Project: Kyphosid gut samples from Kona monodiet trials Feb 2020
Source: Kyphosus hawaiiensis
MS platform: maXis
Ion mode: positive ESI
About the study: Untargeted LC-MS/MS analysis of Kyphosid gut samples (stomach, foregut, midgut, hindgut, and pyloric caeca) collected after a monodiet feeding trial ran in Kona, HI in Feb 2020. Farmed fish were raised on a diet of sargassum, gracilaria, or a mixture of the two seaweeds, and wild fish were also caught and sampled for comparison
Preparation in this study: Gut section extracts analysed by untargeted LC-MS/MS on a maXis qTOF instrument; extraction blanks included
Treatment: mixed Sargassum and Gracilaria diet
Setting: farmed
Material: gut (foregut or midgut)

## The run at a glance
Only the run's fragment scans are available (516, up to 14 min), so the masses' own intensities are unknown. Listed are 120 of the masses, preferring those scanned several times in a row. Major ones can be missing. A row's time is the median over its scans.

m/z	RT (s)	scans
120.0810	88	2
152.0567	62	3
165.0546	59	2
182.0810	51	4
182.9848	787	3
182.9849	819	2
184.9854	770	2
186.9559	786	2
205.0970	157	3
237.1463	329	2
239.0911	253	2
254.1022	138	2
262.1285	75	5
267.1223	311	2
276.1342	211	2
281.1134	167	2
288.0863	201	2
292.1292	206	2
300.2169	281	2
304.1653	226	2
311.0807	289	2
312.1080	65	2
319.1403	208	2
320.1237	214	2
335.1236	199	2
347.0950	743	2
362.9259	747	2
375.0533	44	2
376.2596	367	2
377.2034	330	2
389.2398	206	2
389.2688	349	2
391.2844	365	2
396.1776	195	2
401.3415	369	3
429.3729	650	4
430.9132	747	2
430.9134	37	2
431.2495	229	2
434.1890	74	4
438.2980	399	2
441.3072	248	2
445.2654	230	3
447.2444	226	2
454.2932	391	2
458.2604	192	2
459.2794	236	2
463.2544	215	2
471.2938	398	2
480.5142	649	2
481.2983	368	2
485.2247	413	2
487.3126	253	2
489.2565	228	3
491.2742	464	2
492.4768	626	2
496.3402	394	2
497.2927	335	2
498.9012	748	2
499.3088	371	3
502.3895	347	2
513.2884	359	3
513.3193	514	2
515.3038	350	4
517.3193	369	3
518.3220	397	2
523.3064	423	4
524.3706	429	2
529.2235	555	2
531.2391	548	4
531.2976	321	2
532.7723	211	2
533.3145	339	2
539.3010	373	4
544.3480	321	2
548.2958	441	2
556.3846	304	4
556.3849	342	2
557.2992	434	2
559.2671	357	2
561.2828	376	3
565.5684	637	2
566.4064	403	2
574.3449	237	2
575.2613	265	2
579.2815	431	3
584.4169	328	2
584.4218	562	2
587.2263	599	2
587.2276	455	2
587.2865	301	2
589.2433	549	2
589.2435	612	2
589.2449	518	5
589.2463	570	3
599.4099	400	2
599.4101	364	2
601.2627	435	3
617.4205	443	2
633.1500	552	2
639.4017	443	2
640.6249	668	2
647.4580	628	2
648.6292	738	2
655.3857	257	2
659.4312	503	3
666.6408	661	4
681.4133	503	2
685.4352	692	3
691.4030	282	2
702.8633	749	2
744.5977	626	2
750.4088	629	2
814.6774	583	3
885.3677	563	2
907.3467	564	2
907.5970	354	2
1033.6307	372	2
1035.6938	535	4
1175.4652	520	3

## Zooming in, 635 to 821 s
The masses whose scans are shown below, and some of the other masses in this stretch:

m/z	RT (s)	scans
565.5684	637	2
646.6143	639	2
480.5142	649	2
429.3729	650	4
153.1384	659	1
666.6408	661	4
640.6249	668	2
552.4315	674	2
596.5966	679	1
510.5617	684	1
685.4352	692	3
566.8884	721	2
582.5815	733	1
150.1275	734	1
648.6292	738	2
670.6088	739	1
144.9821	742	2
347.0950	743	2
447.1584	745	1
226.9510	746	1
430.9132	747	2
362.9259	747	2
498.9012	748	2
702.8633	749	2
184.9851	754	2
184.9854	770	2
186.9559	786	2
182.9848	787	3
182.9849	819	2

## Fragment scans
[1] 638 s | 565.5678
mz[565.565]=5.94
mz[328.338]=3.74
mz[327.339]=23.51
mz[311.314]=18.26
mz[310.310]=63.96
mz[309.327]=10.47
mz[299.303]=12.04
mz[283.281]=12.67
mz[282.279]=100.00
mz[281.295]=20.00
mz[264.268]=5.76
[M+H]+ of C36H72N2O2; probably N-[2-(hexadecanoylamino)ethyl]octadecanamide, CCCCCCCCCCCCCCCCCC(=O)NCCNC(=O)CCCCCCCCCCCCCCC or a near isomer.
Annotated peaks: 264.268 C18H34N+; 281.295 C18H37N2+; 282.279 C18H36NO+; 309.327 C20H41N2+; 310.310 C20H40NO+; 565.565 precursor

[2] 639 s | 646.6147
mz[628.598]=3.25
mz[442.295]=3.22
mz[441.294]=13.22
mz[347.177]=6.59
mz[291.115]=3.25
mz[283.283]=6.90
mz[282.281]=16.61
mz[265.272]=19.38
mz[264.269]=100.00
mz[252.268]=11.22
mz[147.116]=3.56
Tentative formulas, best first: C42H80NO3+, score 0.22. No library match.

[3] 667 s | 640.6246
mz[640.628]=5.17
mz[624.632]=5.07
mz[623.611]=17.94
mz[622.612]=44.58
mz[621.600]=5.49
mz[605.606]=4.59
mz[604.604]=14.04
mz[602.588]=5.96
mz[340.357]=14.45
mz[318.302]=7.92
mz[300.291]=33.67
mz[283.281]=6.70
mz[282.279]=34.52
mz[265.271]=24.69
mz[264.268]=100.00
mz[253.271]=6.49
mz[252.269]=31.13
Likely formula C40H81NO4 ([M+H]+, ion C40H82NO4+). Likely class: Sphingolipids.
Annotated peaks: 252.269 C17H34N+; 264.268 C18H34N+; 282.279 C18H36NO+; 340.357 C22H46NO+; 604.604 C40H78NO2+ loss of 2 H2O; 622.612 C40H80NO3+ loss of H2O; 640.628 precursor

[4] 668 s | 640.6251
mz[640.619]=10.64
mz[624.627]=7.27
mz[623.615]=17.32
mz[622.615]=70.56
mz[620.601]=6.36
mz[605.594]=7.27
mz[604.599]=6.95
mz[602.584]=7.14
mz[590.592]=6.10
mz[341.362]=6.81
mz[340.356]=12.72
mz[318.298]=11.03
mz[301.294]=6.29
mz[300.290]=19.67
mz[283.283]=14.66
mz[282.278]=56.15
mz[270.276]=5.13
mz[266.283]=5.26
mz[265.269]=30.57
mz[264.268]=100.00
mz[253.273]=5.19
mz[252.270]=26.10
Losses from the precursor: H2O to 622.615. Tentative formulas, best first: C40H82NO4+, score 0.89. Top candidate: [M+H]+ of C40H81NO4. Assuming C40H82NO4+: assigned ions: 622.615 C40H80NO3+, 300.290 C18H38NO2+, 282.278 C18H36NO+, 264.268 C18H34N+. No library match.

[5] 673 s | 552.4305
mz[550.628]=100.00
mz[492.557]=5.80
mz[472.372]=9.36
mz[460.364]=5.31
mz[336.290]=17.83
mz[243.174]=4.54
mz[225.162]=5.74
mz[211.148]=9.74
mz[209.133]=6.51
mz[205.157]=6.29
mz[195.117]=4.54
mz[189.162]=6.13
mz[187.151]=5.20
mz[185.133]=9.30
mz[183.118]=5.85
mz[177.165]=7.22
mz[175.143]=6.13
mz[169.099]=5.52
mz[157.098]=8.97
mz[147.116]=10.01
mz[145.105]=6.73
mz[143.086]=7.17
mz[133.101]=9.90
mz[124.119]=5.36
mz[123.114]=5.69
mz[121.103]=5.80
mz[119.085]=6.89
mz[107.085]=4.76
Low-mass fragments fit 143.086 C11H11+, 133.101 C10H13+. No formula scored well. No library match.

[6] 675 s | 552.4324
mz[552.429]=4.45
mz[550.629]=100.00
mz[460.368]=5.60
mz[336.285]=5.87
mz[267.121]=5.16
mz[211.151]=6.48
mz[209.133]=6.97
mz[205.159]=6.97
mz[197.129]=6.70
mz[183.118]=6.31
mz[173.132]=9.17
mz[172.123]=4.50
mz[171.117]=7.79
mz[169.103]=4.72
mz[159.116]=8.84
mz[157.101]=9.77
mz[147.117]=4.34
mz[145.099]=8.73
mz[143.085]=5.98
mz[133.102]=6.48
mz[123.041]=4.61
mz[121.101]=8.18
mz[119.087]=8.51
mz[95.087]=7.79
Low-mass fragments fit 171.117 C13H15+, 157.101 C12H13+, 133.102 C10H13+, 121.101 C9H13+. No formula scored well. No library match.

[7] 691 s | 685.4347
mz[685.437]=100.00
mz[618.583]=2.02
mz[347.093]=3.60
Ion formula C42H63NaO4P+; adduct and structure open. Another ion of the same compound would help confirm this.

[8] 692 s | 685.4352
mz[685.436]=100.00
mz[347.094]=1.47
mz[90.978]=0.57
Ion formula C42H63NaO4P+; adduct and structure open. Another ion of the same compound would help confirm this.

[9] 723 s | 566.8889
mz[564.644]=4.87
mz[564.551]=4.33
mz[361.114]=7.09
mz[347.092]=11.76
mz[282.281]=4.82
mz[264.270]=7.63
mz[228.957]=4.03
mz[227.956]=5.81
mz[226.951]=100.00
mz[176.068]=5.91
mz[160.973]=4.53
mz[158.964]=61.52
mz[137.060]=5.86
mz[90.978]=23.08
Likely salt cluster ion.

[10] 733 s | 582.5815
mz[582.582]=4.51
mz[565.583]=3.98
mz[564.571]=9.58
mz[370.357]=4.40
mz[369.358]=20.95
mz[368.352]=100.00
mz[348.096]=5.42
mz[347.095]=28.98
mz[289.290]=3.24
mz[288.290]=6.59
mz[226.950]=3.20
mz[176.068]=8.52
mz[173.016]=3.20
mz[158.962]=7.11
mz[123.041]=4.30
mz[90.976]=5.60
Tentatively the lipid Cer 37:0;O2 (C37H75NO3, [M+H]+).
Annotated peaks: 288.290 C17H38NO2+; 368.352 C23H46NO2+; 564.571 C37H74NO2+ loss of H2O; 582.582 precursor

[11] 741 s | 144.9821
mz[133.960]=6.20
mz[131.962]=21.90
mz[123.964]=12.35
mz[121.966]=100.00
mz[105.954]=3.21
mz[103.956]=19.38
Likely inorganic or metal-containing ion.

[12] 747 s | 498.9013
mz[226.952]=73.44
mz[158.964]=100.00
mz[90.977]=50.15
Likely salt cluster ion.

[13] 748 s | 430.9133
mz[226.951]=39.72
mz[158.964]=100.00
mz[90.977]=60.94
Likely salt cluster ion.

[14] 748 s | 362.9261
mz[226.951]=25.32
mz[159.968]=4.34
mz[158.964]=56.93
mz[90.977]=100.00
Likely salt cluster ion.

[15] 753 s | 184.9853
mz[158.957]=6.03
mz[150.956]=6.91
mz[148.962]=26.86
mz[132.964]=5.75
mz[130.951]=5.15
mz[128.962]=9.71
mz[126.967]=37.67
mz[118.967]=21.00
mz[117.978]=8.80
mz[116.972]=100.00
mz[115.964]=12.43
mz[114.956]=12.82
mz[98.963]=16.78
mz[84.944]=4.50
Likely inorganic or metal-containing ion.

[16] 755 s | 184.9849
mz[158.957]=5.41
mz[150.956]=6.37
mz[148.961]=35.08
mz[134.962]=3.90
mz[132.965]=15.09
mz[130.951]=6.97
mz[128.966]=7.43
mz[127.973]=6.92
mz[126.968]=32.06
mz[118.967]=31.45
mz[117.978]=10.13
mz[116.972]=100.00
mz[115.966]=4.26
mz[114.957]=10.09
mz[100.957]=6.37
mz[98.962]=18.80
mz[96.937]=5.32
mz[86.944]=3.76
Likely inorganic or metal-containing ion.

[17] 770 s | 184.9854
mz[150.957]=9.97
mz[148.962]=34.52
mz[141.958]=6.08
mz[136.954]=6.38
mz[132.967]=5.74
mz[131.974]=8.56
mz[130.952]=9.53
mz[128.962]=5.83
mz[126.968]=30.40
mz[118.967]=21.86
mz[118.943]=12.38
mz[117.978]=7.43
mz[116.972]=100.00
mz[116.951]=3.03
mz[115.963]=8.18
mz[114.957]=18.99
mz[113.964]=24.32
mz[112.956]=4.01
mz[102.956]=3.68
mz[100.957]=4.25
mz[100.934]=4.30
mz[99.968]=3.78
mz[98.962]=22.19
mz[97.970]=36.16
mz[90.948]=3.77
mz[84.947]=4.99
Likely inorganic or metal-containing ion.

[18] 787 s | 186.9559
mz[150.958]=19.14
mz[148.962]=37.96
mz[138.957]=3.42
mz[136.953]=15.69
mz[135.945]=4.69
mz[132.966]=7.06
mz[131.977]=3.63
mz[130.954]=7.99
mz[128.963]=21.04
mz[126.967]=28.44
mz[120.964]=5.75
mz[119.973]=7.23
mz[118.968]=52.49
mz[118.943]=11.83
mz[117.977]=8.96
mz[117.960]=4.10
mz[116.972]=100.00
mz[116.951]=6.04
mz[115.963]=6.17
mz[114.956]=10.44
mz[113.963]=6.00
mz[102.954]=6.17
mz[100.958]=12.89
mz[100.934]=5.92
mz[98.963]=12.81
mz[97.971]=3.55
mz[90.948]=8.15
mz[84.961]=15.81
Likely inorganic or metal-containing ion.

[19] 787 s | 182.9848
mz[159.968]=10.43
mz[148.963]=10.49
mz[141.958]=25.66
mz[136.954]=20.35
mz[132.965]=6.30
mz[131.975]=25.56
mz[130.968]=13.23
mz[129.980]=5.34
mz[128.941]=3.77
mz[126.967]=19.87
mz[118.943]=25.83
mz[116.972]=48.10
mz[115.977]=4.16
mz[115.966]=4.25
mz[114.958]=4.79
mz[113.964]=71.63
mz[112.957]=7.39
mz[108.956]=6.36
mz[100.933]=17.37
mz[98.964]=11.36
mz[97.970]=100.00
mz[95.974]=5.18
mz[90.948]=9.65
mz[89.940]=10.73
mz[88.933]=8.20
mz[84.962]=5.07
Likely inorganic or metal-containing ion.

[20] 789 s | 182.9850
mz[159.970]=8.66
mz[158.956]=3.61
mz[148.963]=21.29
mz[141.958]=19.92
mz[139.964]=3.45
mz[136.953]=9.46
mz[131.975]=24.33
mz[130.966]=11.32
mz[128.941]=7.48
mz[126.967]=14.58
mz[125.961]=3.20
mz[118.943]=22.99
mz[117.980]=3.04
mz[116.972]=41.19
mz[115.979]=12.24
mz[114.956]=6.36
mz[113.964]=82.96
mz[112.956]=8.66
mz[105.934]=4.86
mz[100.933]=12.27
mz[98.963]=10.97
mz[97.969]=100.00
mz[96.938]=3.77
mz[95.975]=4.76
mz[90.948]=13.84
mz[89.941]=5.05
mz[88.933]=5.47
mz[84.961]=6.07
Likely inorganic or metal-containing ion.

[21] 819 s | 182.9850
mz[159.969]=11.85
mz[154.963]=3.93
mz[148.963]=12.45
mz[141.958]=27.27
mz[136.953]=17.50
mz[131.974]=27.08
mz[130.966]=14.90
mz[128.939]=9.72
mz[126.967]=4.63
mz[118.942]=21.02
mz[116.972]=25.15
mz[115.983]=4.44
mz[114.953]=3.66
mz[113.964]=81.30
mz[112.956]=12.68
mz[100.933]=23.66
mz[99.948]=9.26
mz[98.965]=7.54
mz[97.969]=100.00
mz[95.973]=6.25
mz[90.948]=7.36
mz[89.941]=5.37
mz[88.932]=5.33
Likely inorganic or metal-containing ion.

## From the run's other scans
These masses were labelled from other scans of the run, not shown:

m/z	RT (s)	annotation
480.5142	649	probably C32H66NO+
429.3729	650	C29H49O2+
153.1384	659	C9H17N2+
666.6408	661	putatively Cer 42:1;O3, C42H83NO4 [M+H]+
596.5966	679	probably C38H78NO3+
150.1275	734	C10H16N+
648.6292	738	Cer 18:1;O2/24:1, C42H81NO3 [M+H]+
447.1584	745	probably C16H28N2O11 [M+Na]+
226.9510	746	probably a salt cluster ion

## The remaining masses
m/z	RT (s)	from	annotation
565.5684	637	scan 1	likely N-[2-(hexadecanoylamino)ethyl]octadecanamide or an isomer, C36H72N2O2 [M+H]+, usually a lab contaminant
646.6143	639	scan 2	unknown
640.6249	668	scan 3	probably C40H81NO4 [M+H]+
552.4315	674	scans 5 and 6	unknown
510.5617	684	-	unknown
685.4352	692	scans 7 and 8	probably C42H63NaO4P+
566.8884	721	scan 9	probably a salt cluster ion
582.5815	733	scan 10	tentatively Cer 37:0;O2, C37H75NO3 [M+H]+
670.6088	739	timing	probably [M+Na]+ of the molecule that gives 648.6292 (Cer 18:1;O2/24:1)
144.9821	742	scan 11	probably an inorganic or metal-containing ion
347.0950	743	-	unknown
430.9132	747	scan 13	probably a salt cluster ion
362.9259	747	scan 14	probably a salt cluster ion
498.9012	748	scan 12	probably a salt cluster ion
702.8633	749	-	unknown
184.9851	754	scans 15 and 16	probably an inorganic or metal-containing ion
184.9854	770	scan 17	probably an inorganic or metal-containing ion
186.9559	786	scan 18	probably an inorganic or metal-containing ion
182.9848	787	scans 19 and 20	probably an inorganic or metal-containing ion
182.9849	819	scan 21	probably an inorganic or metal-containing ion

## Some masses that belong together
- At 738 s, 2 masses probably come from one molecule, Cer 18:1;O2/24:1 (C42H81NO3): 648.6292 [M+H]+ and 670.6088 [M+Na]+.